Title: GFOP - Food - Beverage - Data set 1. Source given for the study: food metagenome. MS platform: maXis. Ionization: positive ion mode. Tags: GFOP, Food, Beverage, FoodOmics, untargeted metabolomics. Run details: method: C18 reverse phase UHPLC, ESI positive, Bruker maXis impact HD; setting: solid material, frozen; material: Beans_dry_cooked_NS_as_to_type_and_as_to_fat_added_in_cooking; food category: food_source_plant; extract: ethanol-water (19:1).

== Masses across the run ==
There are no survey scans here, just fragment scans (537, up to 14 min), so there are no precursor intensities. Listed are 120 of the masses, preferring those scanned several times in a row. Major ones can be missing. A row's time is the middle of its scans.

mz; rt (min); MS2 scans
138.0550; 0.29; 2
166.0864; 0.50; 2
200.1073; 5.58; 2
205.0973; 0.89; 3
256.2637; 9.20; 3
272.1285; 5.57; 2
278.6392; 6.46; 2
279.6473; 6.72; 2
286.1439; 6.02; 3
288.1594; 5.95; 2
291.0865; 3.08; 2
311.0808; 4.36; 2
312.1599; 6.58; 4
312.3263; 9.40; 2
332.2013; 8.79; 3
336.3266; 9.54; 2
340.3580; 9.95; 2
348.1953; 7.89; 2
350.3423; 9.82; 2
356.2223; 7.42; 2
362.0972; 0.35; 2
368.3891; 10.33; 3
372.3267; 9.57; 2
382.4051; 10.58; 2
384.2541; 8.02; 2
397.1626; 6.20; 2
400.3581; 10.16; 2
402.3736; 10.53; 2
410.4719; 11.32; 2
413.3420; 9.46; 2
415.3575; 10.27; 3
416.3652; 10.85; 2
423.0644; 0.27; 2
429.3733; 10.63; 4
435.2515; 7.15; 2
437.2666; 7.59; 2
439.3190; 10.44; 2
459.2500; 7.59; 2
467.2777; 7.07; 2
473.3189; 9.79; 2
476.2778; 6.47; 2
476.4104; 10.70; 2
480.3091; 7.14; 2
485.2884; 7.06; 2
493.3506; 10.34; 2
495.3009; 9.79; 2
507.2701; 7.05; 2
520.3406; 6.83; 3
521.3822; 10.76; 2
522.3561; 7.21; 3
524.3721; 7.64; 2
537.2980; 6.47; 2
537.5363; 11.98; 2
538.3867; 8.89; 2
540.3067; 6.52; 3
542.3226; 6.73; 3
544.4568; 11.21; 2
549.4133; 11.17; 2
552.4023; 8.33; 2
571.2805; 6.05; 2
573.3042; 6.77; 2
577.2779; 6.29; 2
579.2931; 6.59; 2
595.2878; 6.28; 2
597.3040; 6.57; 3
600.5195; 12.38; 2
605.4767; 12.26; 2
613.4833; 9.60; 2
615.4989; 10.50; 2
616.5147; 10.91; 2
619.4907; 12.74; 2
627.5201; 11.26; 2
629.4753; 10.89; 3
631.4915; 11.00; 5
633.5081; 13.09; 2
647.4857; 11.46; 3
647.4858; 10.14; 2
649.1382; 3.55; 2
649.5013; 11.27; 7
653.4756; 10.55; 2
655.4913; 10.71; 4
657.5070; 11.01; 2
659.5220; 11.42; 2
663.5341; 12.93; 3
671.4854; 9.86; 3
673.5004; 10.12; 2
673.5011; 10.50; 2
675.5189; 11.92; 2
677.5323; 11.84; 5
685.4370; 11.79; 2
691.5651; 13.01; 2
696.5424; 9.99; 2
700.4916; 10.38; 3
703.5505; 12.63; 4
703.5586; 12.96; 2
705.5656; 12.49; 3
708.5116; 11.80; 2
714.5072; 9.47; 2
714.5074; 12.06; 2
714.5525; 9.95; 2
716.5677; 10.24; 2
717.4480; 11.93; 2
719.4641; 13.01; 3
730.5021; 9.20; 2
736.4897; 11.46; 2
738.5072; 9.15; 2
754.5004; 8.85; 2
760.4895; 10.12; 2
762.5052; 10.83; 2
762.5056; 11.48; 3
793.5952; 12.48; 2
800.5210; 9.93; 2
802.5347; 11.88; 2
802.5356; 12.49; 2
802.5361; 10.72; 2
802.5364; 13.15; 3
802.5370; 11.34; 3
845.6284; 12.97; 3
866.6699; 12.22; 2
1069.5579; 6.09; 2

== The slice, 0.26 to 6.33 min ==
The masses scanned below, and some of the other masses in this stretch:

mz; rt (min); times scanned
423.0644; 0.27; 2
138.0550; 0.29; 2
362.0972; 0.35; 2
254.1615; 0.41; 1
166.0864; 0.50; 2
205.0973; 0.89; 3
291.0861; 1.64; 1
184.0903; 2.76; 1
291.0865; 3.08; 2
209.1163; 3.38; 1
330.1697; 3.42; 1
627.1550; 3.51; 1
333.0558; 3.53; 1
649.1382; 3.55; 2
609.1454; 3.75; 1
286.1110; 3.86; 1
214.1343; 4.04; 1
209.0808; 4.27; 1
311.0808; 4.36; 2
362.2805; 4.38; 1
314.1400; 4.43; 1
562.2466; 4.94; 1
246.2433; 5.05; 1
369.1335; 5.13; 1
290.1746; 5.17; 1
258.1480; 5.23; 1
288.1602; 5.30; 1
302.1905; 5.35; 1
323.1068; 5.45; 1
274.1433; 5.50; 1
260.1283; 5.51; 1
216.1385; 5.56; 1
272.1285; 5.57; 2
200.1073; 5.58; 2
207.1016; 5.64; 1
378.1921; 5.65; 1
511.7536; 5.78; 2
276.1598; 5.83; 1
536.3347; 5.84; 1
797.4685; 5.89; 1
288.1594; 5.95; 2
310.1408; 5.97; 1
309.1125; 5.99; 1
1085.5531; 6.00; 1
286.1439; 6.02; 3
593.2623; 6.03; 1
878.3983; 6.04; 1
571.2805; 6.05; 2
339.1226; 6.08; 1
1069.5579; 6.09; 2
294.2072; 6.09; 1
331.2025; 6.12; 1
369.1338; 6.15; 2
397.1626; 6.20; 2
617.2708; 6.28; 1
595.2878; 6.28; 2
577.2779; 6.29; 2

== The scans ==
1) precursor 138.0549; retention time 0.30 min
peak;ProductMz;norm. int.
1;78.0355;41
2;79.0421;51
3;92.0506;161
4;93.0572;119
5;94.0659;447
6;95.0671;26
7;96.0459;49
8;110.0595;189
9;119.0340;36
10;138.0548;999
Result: Ion formula C7H8NO2+; adduct and structure open. Estimated probability 1.00. Class: Pyridines and derivatives.
Peaks:
  138.0548 C7H8NO2+ precursor
  110.0595 C6H8NO+ (loss of CO)
  94.0659 C6H8N+ (loss of CO2)
  93.0572 C6H7N+•
  79.0421 C5H5N+•

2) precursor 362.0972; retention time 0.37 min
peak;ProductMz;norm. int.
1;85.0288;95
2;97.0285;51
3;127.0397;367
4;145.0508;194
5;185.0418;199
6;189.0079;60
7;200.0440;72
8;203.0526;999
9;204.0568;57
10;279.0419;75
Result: Low-mass fragments fit 127.0397 C6H7O3+, 97.0285 C5H5O2+, 85.0288 C4H5O2+. Formula: undetermined. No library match.

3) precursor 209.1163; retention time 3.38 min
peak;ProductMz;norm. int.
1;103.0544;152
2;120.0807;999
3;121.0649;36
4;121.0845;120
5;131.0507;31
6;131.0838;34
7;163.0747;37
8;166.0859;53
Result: Low-mass fragments fit 103.0544 C8H7+. Formula: undetermined. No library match.

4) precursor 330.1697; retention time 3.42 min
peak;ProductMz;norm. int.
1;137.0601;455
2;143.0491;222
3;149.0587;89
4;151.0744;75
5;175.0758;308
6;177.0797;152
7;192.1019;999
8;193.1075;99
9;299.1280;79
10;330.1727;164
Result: Level 2: Reticuline | C19H23NO4 | [M+H]+ | COc1ccc(CC2c3cc(O)c(OC)cc3CCN2C)cc1O. (Isoquinolines and derivatives).
Peaks:
  330.1727 C19H24NO4+ precursor
  299.1280 C18H19O4+ (loss of CH5N)
  192.1019 C11H14NO2+ (*C1c2cc(O)c(OC)cc2CCN1C)
  175.0758 C11H11O2+ (loss of C8H13NO2)
  143.0491 C10H7O+ (loss of C9H17NO3)
  137.0601 C8H9O2+ (*Cc1ccc(OC)c(O)c1)

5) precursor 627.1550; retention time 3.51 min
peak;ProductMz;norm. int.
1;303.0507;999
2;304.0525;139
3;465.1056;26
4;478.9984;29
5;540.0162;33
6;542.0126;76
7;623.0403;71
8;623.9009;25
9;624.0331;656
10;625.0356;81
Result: Ion formula C27H31O17+; adduct and structure open. Estimated probability 0.99. Class: Flavonoids.
Peaks:
  303.0507 C15H11O7+
Ranked candidates:
  Delphinidin 3,5-diglucoside, OCC1OC(Oc2cc3c(OC4OC(CO)C(O)C(O)C4O)cc(O)cc3[o+]c2-c2cc(O)c(O)c(O)c2)C(O)C(O)C1O as [M]+ 0.18
  q-Gal-glu, O=c1c(OC2OC(CO)C(O)C(O)C2O)c(-c2ccc(O)c(O)c2)oc2cc(OC3OC(CO)C(O)C(O)C3O)cc(O)c12 as [M+H]+ 0.08
  none of these 0.74

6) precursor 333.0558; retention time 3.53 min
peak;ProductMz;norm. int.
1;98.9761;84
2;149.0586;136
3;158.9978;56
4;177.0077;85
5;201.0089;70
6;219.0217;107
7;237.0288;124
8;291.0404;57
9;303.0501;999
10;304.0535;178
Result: Likely metal adduct ion. Estimated probability 0.60.

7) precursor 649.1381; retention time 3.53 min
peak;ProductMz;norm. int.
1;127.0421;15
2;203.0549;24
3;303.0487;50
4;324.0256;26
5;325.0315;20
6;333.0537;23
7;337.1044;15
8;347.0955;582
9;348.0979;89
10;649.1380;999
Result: Likely formula C27H30O17 ([M+Na]+, ion C27H30NaO17+). Estimated probability 0.98. Class: Flavonoids.
Peaks:
  649.1380 C27H30NaO17+ precursor
  347.0955 C12H20NaO10+
  303.0487 C13H12NaO7+
  203.0549 C8H11O6+
Ranked candidates for C27H30O17 [M+Na]+:
  Quercetin 3-gentiobioside, O=c1c(OC2OC(COC3OC(CO)C(O)C(O)C3O)C(O)C(O)C2O)c(-c2ccc(O)c(O)c2)oc2cc(O)cc(O)c12 0.10
  Quercetin 3-O-sophoroside, O=c1c(OC2OC(CO)C(O)C(O)C2OC2OC(CO)C(O)C(O)C2O)c(-c2ccc(O)c(O)c2)oc2cc(O)cc(O)c12 0.03
  none of these 0.87

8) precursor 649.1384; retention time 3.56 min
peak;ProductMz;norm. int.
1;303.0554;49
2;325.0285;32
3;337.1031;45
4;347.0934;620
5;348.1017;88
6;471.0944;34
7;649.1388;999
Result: Likely formula C27H30O17 ([M+Na]+, ion C27H30NaO17+). Estimated probability 0.98. Class: Flavonoids.
Peaks:
  649.1388 C27H30NaO17+ precursor
  347.0934 C21H15O5+
  303.0554 C8H15O12+
Ranked candidates for C27H30O17 [M+Na]+:
  Quercetin 3-gentiobioside, O=c1c(OC2OC(COC3OC(CO)C(O)C(O)C3O)C(O)C(O)C2O)c(-c2ccc(O)c(O)c2)oc2cc(O)cc(O)c12 0.10
  Quercetin 3-O-sophoroside, O=c1c(OC2OC(CO)C(O)C(O)C2OC2OC(CO)C(O)C(O)C2O)c(-c2ccc(O)c(O)c2)oc2cc(O)cc(O)c12 0.03
  none of these 0.87

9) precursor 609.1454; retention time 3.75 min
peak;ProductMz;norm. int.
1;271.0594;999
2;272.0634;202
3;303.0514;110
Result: Ion formula C27H29O16+; adduct and structure open. Estimated probability 0.99. Class: Flavonoids.
Peaks:
  303.0514 C15H11O7+
  271.0594 C15H11O5+

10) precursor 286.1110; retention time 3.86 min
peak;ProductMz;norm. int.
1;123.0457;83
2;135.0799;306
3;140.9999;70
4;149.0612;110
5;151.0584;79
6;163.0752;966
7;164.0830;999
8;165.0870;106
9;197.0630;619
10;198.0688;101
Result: Ranked ion formulas (unconfirmed): C13H20NO4S+, score 0.30. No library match.

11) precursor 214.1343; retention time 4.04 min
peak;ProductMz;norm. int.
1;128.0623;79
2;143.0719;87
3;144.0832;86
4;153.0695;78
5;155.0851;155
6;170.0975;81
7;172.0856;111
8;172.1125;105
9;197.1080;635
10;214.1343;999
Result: Best ion formula, uncertain: C13H16N3+. The call may need more than this one scan. Estimated probability 0.80.
Peaks:
  214.1343 C13H16N3+ precursor
  197.1080 C13H13N2+ (loss of NH3)
  172.1125 C12H14N+ (loss of CH2N2)
  170.0975 C12H12N+ (loss of CH4N2)
  155.0851 C12H11+ (loss of CH5N3)
  153.0695 C12H9+ (loss of CH7N3)
  128.0623 C10H8+•

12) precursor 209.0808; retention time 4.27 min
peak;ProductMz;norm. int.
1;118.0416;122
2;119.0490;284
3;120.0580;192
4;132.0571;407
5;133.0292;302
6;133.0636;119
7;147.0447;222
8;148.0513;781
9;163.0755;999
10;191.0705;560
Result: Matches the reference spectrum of 3,4-Dimethoxycinnamic acid. Formula C11H12O4, ion [M+H]+, structure COc1ccc(C=CC(=O)O)cc1OC. Class: Phenylpropanoids and polyketides / Cinnamic acids and derivatives.
Peaks:
  191.0705 C11H11O3+ (loss of H2O)
  163.0755 C10H11O2+ (loss of CH2O2)
  148.0513 C9H8O2+•
  147.0447 C9H7O2+ coumaroyl acylium
  133.0292 C8H5O2+ (loss of C3H8O2)
  132.0571 C9H8O+•
  120.0580 C8H8O+•
  119.0490 C8H7O+ (loss of C3H6O3)
  118.0416 C8H6O+•

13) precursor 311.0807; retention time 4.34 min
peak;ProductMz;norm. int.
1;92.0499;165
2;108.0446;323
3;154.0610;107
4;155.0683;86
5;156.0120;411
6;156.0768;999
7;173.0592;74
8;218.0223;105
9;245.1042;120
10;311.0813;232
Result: Likely Sulfadimethoxine, COc1cc(NS(=O)(=O)c2ccc(N)cc2)nc(OC)n1 (C12H14N4O4S, [M+H]+). Estimated probability 0.79. Class: Benzene and substituted derivatives.
Peaks:
  311.0813 C12H15N4O4S+ precursor
  245.1042 C12H13N4O2+ (loss of H2O2S)
  218.0223 C6H8N3O4S+ (*S(=O)(=O)Nc1cc(OC)nc(OC)n1)
  156.0768 C6H10N3O2+ (*Nc1cc(OC)nc(OC)n1)
  156.0120 C6H6NO2S+ (*S(=O)(=O)c1ccc(N)cc1)
  154.0610 C6H8N3O2+ (*Nc1cc(OC)nc(OC)n1)
  108.0446 C6H6NO+
  92.0499 C6H6N+ (*c1ccc(N)cc1)
Ranked candidates for C12H14N4O4S [M+H]+:
  Sulfadimethoxine, COc1cc(NS(=O)(=O)c2ccc(N)cc2)nc(OC)n1 0.79
  sulphamoprine, COc1cc(OC)nc(NS(=O)(=O)c2ccc(N)cc2)n1 0.09
  Sulfadoxine, COc1ncnc(NS(=O)(=O)c2ccc(N)cc2)c1OC 0.05
  none of these 0.07

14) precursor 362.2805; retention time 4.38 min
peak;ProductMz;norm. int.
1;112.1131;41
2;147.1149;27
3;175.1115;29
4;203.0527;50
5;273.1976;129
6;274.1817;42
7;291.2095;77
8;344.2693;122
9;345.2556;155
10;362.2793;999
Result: Ion formula C21H36N3O2+; adduct and structure open. Estimated probability 0.99.
Peaks:
  362.2793 C21H36N3O2+ precursor
  345.2556 C21H33N2O2+ (loss of NH3)
  344.2693 C21H34N3O+ (loss of H2O)
  273.1976 C17H25N2O+ (loss of C4H11NO)
  175.1115 C12H15O+ (loss of C9H21N3O)
  112.1131 C7H14N+

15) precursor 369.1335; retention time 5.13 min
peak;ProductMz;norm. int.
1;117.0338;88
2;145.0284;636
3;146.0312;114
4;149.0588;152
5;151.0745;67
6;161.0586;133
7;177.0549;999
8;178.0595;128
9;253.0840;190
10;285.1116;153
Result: Level 2: curcumin | C21H20O6 | [M+H]+ | COc1cc(C=CC(=O)CC(=O)C=Cc2ccc(O)c(OC)c2)ccc1O Ambiguous: COc1cc(C=CC(=O)C=C(O)C=Cc2ccc(O)c(OC)c2)ccc1O fits too. Compound class: Phenylpropanoids and polyketides / Diarylheptanoids.
Peaks:
  285.1116 C17H17O4+ (loss of C4H4O2)
  177.0549 C10H9O3+ (loss of C11H12O3)
  145.0284 C9H5O2+
  117.0338 C8H5O+

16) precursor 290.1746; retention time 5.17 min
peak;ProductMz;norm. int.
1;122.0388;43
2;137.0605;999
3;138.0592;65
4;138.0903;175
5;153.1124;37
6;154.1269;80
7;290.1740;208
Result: Best ion formula, uncertain: C17H24NO3+. This scan alone may not settle the call. Estimated probability 0.87.
Peaks:
  290.1740 C17H24NO3+ precursor
  137.0605 C8H9O2+ (loss of C9H15NO)

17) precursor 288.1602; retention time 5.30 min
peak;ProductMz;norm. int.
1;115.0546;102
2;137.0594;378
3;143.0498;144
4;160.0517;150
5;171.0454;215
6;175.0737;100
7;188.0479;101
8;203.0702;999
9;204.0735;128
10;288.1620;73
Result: Ion formula C17H22NO3+; adduct and structure open. Estimated probability 1.00. Class: Phenols.
Peaks:
  288.1620 C17H22NO3+ precursor
  203.0702 C12H11O3+ (loss of C5H11N)
  188.0479 C11H8O3+•
  160.0517 C10H8O2+•
  143.0498 C10H7O+ (loss of C7H15NO2)
  137.0594 C8H9O2+ (loss of C9H13NO)
  115.0546 C9H7+ (loss of C8H15NO3)

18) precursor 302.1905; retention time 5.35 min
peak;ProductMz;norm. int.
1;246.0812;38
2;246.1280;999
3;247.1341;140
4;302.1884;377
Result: Likely formula C22H23N ([M+H]+, ion C22H24N+). Estimated probability 0.70.
Peaks:
  302.1884 C22H24N+ precursor
  246.1280 C18H16N+ (loss of C4H8)

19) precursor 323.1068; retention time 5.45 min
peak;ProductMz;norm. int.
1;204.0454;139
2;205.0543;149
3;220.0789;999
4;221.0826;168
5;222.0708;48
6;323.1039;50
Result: Likely formula C15H18N2O4S ([M+H]+, ion C15H19N2O4S+). Estimated probability 0.74. Class: Carboxylic acids and derivatives.
Peaks:
  323.1039 C15H19N2O4S+ precursor
  220.0789 C12H14NOS+ (loss of C3H5NO3)

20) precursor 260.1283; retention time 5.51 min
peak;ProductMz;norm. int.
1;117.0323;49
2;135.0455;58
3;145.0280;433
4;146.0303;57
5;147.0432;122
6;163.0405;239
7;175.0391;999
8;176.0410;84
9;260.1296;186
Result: Best ion formula, uncertain: C15H18NO3+. Another ion of the same compound would help confirm this. Estimated probability 0.60.
Peaks:
  260.1296 C15H18NO3+ precursor
  175.0391 C10H7O3+ (loss of C5H11N)
  147.0432 C9H7O2+ (loss of C6H11NO)
  145.0280 C9H5O2+ (loss of C6H13NO)

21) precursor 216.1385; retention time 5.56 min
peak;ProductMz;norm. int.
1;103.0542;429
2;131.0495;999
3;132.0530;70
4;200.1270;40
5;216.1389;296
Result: Ion formula C14H18NO+; adduct and structure open. Estimated probability 1.00. Class: Cinnamic acids and derivatives.
Peaks:
  216.1389 C14H18NO+ precursor
  131.0495 C9H7O+ (loss of C5H11N)
  103.0542 C8H7+ (loss of C6H11NO)

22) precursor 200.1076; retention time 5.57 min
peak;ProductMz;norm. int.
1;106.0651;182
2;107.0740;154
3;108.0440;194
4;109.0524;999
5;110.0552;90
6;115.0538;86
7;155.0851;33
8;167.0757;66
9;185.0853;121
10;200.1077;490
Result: [M+H]+ of C13H13NO; a weak lead is 3-(4-methylanilino)phenol, Cc1ccc(Nc2cccc(O)c2)cc1 or something close to it. Estimated probability 0.51. Class: Benzene and substituted derivatives.
Peaks:
  200.1077 C13H14NO+ precursor
  115.0538 C9H7+ (loss of C4H7NO)
  109.0524 C6H7NO+•
  108.0440 C6H6NO+ (loss of C7H8)
  107.0740 C7H9N+•
  106.0651 C7H8N+ (loss of C6H6O)

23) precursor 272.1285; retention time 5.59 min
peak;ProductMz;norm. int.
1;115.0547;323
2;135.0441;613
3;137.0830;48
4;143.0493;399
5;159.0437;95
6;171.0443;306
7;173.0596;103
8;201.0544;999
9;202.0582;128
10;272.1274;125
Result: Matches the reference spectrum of Piperyline. Formula C16H17NO3, ion [M+H]+, structure O=C(C=CC=Cc1ccc2c(c1)OCO2)N1CCCC1. Belongs to Organoheterocyclic compounds / Benzodioxoles.
Peaks:
  272.1274 C16H18NO3+ precursor
  201.0544 C12H9O3+ (*C(=O)C=CC=Cc1ccc2c(c1)OCO2)
  173.0596 C11H9O2+ (*C=CC=Cc1ccc2c(c1)OCO2)
  171.0443 C11H7O2+ (loss of C5H11NO)
  159.0437 C10H7O2+ (loss of C6H11NO)
  143.0493 C10H7O+ (loss of C6H11NO2)
  135.0441 C8H7O2+ (loss of C8H11NO)
  115.0547 C9H7+ (loss of C7H11NO3)

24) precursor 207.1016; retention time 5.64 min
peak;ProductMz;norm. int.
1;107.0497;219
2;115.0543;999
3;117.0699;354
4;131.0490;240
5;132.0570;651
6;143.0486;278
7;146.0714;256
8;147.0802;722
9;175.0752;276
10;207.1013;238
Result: Ion formula C12H15O3+; adduct and structure open. Estimated probability 1.00.
Peaks:
  207.1013 C12H15O3+ precursor
  175.0752 C11H11O2+ (loss of CH4O)
  147.0802 C10H11O+ (loss of C2H4O2)
  143.0486 C10H7O+
  132.0570 C9H8O+•
  131.0490 C9H7O+ (loss of C3H8O2)
  117.0699 C9H9+ (loss of C3H6O3)
  115.0543 C9H7+ (loss of C3H8O3)
  107.0497 C7H7O+ (loss of C5H8O2)

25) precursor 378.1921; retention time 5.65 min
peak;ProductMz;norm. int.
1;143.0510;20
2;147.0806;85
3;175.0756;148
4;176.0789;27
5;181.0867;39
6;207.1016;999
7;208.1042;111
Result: Likely formula C20H24O6 ([M+NH4]+, ion C20H28NO6+). Estimated probability 0.76.
Peaks:
  207.1016 C12H15O3+ (loss of C8H13NO3)
  175.0756 C11H11O2+
  147.0806 C10H11O+
Ranked candidates for C20H24O6 [M+NH4]+:
  COc1cc(C2CC(C)c3cc(OC)c(O)c(OC)c32)cc(OC)c1O 0.18
  COc1cc(C=CC(C)c2cc(OC)c(O)c(OC)c2)cc(OC)c1O 0.09
  COc1cc(C2CCCc3cc(OC)c(O)c(OC)c32)cc(OC)c1O (in silico) 0.03
  none of these 0.70

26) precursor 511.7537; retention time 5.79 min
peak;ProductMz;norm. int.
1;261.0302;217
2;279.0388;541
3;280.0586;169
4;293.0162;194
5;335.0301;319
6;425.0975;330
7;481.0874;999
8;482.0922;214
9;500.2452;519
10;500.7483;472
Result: Formula: undetermined. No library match.

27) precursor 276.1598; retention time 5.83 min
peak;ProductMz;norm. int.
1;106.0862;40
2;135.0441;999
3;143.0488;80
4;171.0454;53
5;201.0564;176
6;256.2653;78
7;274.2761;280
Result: Ion formula C16H22NO3+; adduct and structure open. Estimated probability 1.00. Class: Benzodioxoles.
Peaks:
  143.0488 C10H7O+ (loss of C6H15NO2)
  135.0441 C8H7O2+ (loss of C8H15NO)

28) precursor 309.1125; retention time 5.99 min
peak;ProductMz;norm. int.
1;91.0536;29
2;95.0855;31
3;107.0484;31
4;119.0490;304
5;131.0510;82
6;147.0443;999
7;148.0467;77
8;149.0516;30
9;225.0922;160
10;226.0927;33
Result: [M+H]+, C19H16O4, O=C(C=Cc1ccc(O)cc1)CC(=O)C=Cc1ccc(O)cc1, Bisdemethoxycurcumin [level 2]. Class: Diarylheptanoids.
Peaks:
  225.0922 C15H13O2+ (loss of C4H4O2)
  147.0443 C9H7O2+ coumaroyl acylium
  119.0490 C8H7O+ (*C=Cc1ccc(O)cc1)
  107.0484 C7H7O+
  91.0536 C7H7+ benzyl/tropylium

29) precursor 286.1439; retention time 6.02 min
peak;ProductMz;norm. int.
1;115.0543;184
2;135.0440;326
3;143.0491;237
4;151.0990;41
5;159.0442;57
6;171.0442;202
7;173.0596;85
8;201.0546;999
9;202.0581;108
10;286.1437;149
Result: C17H19NO3, seen as [M+H]+. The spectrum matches Piperine, O=C(C=CC=Cc1ccc2c(c1)OCO2)N1CCCCC1 (MSI level 2). (Alkaloids and derivatives).
Peaks:
  286.1437 C17H20NO3+ precursor
  201.0546 C12H9O3+ (*C(=O)C=CC=Cc1ccc2c(c1)OCO2)
  173.0596 C11H9O2+ (*C=CC=Cc1ccc2c(c1)OCO2)
  171.0442 C11H7O2+ (loss of C6H13NO)
  159.0442 C10H7O2+ (loss of C7H13NO)
  143.0491 C10H7O+ (loss of C7H13NO2)
  135.0440 C8H7O2+ (loss of C9H13NO)
  115.0543 C9H7+ (loss of C8H13NO3)

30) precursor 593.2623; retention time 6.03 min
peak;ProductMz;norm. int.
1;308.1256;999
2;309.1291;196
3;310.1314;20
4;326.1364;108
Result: Comes out with scan 29, and together they fit one molecule, C17H19NO3, as [M+H]+ there and [2M+Na]+ here. That would make the ion C34H38N2NaO6+.
Peaks:
  326.1364 C17H21NNaO4+
  308.1256 C17H19NNaO3+

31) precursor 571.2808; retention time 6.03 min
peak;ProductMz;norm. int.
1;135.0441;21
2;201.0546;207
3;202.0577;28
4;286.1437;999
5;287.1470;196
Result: Appears at about the same time as scan 29, and the two masses fit one molecule, C17H19NO3, as [M+H]+ there and [2M+H]+ here. So this ion is probably C34H39N2O6+.
Peaks:
  286.1437 C17H20NO3+
  201.0546 C12H9O3+

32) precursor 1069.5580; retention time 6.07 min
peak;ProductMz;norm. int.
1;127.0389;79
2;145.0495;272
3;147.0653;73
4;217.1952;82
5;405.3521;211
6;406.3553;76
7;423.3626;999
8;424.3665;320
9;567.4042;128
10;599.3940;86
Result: [M+H]+ of C54H84O21; probably Soyasaponin bg, CC1=C(O)C(=O)CC(OC2CC(C)(C)CC3C4=CCC5C6(C)CCC(OC7OC(C(=O)O)C(O)C(O)C7OC7OC(CO)C(O)C(O)C7OC7OC(C)C(O)C(O)C7O)C(C)(CO)C6CCC5(C)C4(C)CCC23C)O1 or a near isomer. Estimated probability 0.72.
Peaks:
  599.3940 C36H55O7+
  423.3626 C30H47O+
  405.3521 C30H45+
  217.1952 C16H25+
  147.0653 C6H11O4+
  145.0495 C6H9O4+
  127.0389 C6H7O3+

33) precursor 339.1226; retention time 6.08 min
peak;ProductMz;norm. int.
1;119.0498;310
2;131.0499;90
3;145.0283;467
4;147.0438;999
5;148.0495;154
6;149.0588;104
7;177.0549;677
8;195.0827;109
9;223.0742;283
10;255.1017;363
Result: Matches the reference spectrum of Demethoxycurcumin. Formula C20H18O5, ion [M+H]+, structure COc1cc(C=CC(=O)CC(=O)C=Cc2ccc(O)cc2)ccc1O. Compound class: Phenylpropanoids and polyketides / Diarylheptanoids.
Peaks:
  255.1017 C16H15O3+ (loss of C4H4O2)
  177.0549 C10H9O3+ feruloyl acylium
  147.0438 C9H7O2+ coumaroyl acylium
  145.0283 C9H5O2+ (loss of C11H14O3)
  131.0499 C9H7O+
  119.0498 C8H7O+ (*C=Cc1ccc(O)cc1)

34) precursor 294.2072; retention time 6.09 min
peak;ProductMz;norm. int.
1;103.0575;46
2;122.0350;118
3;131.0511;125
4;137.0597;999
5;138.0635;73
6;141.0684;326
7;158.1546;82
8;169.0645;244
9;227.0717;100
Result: Ion formula C17H28NO3+; adduct and structure open. Estimated probability 0.91. Class: Phenols. This scan alone may not settle the call.
Peaks:
  158.1546 C9H20NO+ (loss of C8H8O2)
  137.0597 C8H9O2+ (loss of C9H19NO)

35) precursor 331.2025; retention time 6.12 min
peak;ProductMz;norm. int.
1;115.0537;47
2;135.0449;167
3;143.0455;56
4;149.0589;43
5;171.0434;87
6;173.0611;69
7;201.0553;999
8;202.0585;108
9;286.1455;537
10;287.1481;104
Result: Likely formula C19H26N2O3 ([M+H]+, ion C19H27N2O3+). Estimated probability 0.99. Class: Benzodioxoles.
Peaks:
  201.0553 C12H9O3+ (loss of C7H18N2)
  171.0434 C11H7O2+ (loss of C8H20N2O)
  149.0589 C9H9O2+ (loss of C10H18N2O)
  143.0455 C5H7N2O3+ (loss of C14H20)
  135.0449 C8H7O2+ (loss of C11H20N2O)
  115.0537 C9H7+

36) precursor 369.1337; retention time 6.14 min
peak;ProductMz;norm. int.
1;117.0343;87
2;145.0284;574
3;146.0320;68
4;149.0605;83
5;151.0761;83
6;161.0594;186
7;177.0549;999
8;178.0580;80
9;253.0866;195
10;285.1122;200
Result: Level 2: curcumin | C21H20O6 | [M+H]+ | C(=O)(C=Cc1ccc(O)c(OC)c1)CC(=O)C=Cc1ccc(O)c(OC)c1 Ambiguous: COc1cc(C=CC(=O)C=C(O)C=Cc2ccc(O)c(OC)c2)ccc1O fits too. (Diarylheptanoids).
Peaks:
  285.1122 C17H17O4+ (loss of C4H4O2)
  253.0866 C16H13O3+ (loss of C5H8O3)
  177.0549 C10H9O3+ (loss of C11H12O3)
  161.0594 C10H9O2+
  151.0761 C9H11O2+
  149.0605 C9H9O2+
  145.0284 C9H5O2+
  117.0343 C8H5O+

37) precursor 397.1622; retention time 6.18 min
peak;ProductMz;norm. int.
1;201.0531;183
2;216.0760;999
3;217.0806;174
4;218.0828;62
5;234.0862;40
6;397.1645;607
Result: Likely C=CCc1cc(OC)c(OC(C)C(O)c2ccc(O)c(OC)c2)c(OC)c1 (C21H26O6, [M+Na]+). Estimated probability 0.78.
Peaks:
  397.1645 C21H26NaO6+ precursor
  216.0760 C11H13NaO3+•
  201.0531 C10H10NaO3+ (loss of C11H16O3)
Ranked candidates for C21H26O6 [M+Na]+:
  C=CCc1cc(OC)c(OC(C)C(O)c2ccc(O)c(OC)c2)c(OC)c1 0.78
  none of these 0.22

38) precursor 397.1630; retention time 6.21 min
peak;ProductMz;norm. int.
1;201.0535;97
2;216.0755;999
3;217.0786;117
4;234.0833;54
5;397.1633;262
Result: Likely C=CCc1cc(OC)c(OC(C)C(O)c2ccc(O)c(OC)c2)c(OC)c1 (C21H26O6, [M+Na]+). Estimated probability 0.78.
Peaks:
  397.1633 C21H26NaO6+ precursor
  216.0755 C11H13NaO3+•
Ranked candidates for C21H26O6 [M+Na]+:
  C=CCc1cc(OC)c(OC(C)C(O)c2ccc(O)c(OC)c2)c(OC)c1 0.78
  none of these 0.22

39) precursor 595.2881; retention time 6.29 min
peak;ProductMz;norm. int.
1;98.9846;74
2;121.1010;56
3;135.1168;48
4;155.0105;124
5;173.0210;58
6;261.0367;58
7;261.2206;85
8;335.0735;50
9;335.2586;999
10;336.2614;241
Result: Likely the lipid LPI 18:3 (C27H47O12P, [M+H]+). Estimated probability 0.78.
Peaks:
  335.2586 C21H35O3+
  335.0735 C9H20O11P+
  261.2206 C18H29O+
  261.0367 C6H14O9P+
  173.0210 C3H10O6P+
  155.0105 C3H8O5P+
  135.1168 C10H15+
  121.1010 C9H13+
  98.9846 H4O4P+

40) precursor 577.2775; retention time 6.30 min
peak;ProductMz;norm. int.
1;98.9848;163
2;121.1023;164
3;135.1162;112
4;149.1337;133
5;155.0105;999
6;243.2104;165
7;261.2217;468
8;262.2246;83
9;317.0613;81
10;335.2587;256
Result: Comes out with scan 39, and the two masses fit one molecule, C27H47O12P, as [M+H]+ there and [M+H-H2O]+ here. So this ion is probably C27H46O11P+.
Peaks:
  335.2587 C21H35O3+
  261.2217 C18H29O+
  243.2104 C18H27+
  155.0105 C3H8O5P+
  135.1162 C10H15+
  98.9848 H4O4P+

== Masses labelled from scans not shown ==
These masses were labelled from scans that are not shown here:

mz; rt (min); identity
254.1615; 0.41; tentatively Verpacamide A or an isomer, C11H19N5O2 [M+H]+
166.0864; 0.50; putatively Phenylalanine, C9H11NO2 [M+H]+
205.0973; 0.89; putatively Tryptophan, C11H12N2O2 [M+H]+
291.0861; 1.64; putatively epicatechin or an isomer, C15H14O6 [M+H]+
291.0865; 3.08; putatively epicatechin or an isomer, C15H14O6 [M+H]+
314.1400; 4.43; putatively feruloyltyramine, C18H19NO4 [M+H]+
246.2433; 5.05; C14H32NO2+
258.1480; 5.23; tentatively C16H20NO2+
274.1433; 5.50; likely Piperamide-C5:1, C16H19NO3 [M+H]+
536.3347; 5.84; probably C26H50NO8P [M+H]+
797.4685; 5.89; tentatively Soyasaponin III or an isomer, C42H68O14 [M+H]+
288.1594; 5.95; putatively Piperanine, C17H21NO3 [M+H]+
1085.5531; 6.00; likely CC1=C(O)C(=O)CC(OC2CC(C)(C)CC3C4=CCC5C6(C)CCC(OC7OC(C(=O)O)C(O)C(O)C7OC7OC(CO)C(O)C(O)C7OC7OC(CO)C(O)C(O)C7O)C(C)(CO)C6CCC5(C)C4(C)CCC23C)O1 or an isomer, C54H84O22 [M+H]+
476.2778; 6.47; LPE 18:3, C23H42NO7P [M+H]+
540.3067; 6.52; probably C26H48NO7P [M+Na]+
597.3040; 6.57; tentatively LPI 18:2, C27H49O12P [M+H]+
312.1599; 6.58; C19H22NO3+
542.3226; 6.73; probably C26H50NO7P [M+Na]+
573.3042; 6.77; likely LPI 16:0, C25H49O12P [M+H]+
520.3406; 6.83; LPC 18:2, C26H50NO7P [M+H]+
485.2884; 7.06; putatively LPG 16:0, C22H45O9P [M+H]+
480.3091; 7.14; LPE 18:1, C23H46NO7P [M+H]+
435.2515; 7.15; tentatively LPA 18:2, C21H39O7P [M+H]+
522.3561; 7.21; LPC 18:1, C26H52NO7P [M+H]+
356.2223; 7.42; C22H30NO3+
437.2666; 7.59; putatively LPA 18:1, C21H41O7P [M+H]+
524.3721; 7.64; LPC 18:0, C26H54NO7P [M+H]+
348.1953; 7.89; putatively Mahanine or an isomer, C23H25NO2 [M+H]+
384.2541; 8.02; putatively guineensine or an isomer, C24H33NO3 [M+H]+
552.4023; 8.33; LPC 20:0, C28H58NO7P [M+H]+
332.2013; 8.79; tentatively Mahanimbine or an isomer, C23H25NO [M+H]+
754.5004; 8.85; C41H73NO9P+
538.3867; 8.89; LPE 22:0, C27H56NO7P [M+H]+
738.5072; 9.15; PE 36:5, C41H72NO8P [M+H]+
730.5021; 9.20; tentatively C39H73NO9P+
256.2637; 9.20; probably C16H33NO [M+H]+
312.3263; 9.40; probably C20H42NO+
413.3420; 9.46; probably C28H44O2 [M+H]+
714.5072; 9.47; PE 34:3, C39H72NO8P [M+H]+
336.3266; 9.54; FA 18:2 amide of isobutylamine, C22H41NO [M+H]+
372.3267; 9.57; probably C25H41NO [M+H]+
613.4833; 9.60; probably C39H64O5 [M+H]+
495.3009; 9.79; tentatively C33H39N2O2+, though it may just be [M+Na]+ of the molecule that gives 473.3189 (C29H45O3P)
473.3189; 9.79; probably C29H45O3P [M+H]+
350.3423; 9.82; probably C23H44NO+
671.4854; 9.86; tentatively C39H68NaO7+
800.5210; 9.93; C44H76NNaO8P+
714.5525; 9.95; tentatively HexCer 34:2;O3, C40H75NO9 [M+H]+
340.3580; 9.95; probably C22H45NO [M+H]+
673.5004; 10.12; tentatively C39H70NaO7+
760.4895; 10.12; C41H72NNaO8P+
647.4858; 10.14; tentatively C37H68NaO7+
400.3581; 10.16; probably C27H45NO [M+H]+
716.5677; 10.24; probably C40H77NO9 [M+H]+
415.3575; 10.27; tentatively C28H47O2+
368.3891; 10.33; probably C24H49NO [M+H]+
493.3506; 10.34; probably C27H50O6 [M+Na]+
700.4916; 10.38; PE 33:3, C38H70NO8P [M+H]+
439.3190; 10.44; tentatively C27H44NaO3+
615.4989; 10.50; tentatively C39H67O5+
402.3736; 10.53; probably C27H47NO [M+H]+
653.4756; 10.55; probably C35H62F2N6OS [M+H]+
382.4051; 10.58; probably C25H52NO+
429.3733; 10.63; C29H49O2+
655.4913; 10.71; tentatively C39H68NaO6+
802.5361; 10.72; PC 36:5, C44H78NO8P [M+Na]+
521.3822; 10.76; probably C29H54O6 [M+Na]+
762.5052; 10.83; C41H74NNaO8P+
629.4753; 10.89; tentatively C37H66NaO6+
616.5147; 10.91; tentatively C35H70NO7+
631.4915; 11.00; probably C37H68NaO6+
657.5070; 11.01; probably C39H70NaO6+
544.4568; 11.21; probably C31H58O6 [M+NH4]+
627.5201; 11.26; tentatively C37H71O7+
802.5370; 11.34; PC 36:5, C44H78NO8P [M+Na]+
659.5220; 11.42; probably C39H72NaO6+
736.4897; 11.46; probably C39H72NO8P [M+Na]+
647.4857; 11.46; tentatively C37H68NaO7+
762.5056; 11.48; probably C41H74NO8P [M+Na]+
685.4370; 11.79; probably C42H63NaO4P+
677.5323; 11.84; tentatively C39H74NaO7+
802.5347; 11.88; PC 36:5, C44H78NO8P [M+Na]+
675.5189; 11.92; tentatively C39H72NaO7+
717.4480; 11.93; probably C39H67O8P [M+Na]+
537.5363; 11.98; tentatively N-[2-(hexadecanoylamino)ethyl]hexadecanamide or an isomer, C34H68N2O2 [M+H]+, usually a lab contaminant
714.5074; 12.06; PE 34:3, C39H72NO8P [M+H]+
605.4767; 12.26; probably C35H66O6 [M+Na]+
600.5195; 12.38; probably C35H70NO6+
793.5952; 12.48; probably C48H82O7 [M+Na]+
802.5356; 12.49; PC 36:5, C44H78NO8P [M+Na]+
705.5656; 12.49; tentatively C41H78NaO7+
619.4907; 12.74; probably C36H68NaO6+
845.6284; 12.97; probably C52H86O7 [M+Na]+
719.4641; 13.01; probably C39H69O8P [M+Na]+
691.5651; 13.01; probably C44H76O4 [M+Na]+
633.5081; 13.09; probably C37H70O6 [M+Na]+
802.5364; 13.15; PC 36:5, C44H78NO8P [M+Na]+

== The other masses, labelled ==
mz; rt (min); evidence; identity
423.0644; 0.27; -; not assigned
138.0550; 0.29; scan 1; C7H8NO2+
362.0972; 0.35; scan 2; not assigned
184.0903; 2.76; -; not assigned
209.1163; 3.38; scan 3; not assigned
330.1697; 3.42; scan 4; putatively Reticuline, C19H23NO4 [M+H]+
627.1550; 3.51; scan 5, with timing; probably [M+H]+ of the molecule that gives 649.1382 (C27H30O17)
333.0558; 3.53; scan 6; probably a metal adduct ion
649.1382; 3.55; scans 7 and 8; probably C27H30O17 [M+Na]+
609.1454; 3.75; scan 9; C27H29O16+
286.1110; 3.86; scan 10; not assigned
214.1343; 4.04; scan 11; tentatively C13H16N3+
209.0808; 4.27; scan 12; putatively 3,4-Dimethoxycinnamic acid, C11H12O4 [M+H]+
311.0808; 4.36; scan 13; likely Sulfadimethoxine, C12H14N4O4S [M+H]+, often an added standard
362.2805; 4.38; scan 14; C21H36N3O2+
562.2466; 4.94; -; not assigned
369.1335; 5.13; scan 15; putatively curcumin or an isomer, C21H20O6 [M+H]+
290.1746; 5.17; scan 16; tentatively C17H24NO3+
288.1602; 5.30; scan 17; C17H22NO3+
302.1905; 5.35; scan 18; probably C22H23N [M+H]+
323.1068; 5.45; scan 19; probably C15H18N2O4S [M+H]+
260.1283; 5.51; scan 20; tentatively C15H18NO3+
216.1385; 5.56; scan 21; C14H18NO+
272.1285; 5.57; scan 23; putatively Piperyline, C16H17NO3 [M+H]+
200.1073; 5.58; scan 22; tentatively 3-(4-methylanilino)phenol or an isomer, C13H13NO [M+H]+
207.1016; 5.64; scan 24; C12H15O3+
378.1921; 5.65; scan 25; probably C20H24O6 [M+NH4]+
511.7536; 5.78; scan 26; not assigned
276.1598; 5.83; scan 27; C16H22NO3+
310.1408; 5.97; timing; probably [M+Na]+ of the molecule that gives 288.1594 (putatively Piperanine)
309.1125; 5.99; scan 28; putatively Bisdemethoxycurcumin, C19H16O4 [M+H]+
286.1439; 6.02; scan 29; putatively Piperine, C17H19NO3 [M+H]+
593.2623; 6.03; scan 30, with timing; probably [2M+Na]+ of the molecule that gives 286.1439 (putatively Piperine)
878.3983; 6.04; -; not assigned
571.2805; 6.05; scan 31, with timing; probably [2M+H]+ of the molecule that gives 286.1439 (putatively Piperine)
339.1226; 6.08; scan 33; putatively Demethoxycurcumin, C20H18O5 [M+H]+
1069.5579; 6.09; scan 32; likely Soyasaponin bg or an isomer, C54H84O21 [M+H]+
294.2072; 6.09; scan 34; probably C17H28NO3+
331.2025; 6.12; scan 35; probably C19H26N2O3 [M+H]+
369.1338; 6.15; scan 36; putatively curcumin or an isomer, C21H20O6 [M+H]+
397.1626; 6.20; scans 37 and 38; likely C=CCc1cc(OC)c(OC(C)C(O)c2ccc(O)c(OC)c2)c(OC)c1, C21H26O6 [M+Na]+
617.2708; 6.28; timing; probably [M+Na]+ of the molecule that gives 595.2878 (likely LPI 18:3)
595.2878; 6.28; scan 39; likely LPI 18:3, C27H47O12P [M+H]+
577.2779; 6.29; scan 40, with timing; probably [M+H-H2O]+ of the molecule that gives 595.2878 (likely LPI 18:3)
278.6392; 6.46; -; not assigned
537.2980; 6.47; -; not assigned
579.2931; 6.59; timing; probably [M+H-H2O]+ of the molecule that gives 597.3040 (tentatively LPI 18:2)
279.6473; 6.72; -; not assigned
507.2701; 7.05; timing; probably [M+Na]+ of the molecule that gives 485.2884 (putatively LPG 16:0)
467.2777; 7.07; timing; probably [M+H-H2O]+ of the molecule that gives 485.2884 (putatively LPG 16:0)
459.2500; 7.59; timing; probably [M+Na]+ of the molecule that gives 437.2666 (putatively LPA 18:1)
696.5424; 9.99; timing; probably [M+H-H2O]+ of the molecule that gives 714.5525 (tentatively HexCer 34:2;O3)
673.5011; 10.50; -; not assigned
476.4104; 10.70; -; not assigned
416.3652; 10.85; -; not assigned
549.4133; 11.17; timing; probably [M+Na]+ of the molecule that gives 544.4568 (C31H58O6)
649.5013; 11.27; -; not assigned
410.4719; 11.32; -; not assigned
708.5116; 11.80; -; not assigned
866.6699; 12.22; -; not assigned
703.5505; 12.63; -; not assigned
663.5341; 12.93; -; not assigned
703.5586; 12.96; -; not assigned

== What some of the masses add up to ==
- At 3.55 min, 2 masses probably come from one molecule, C27H30O17: 649.1382 [M+Na]+ and 627.1550 [M+H]+.
- At 5.95 min, 2 masses probably come from one molecule, putatively Piperanine (C17H21NO3): 288.1594 [M+H]+ and 310.1408 [M+Na]+.
- At 6.02 min, 3 masses probably come from one molecule, putatively Piperine (C17H19NO3): 286.1439 [M+H]+, 571.2805 [2M+H]+ and 593.2623 [2M+Na]+.
- At 6.28 min, 3 masses probably come from one molecule, likely LPI 18:3 (C27H47O12P): 595.2878 [M+H]+, 617.2708 [M+Na]+ and 577.2779 [M+H-H2O]+.
- At 6.57 min, 2 masses probably come from one molecule, tentatively LPI 18:2 (C27H49O12P): 597.3040 [M+H]+ and 579.2931 [M+H-H2O]+.
- At 7.06 min, 3 masses probably come from one molecule, putatively LPG 16:0 (C22H45O9P): 485.2884 [M+H]+, 507.2701 [M+Na]+ and 467.2777 [M+H-H2O]+.
- At 7.59 min, 2 masses probably come from one molecule, putatively LPA 18:1 (C21H41O7P): 437.2666 [M+H]+ and 459.2500 [M+Na]+.
- At 9.95 min, 2 masses probably come from one molecule, tentatively HexCer 34:2;O3 (C40H75NO9): 714.5525 [M+H]+ and 696.5424 [M+H-H2O]+.
- At 11.21 min, 2 masses probably come from one molecule, C31H58O6: 544.4568 [M+NH4]+ and 549.4133 [M+Na]+.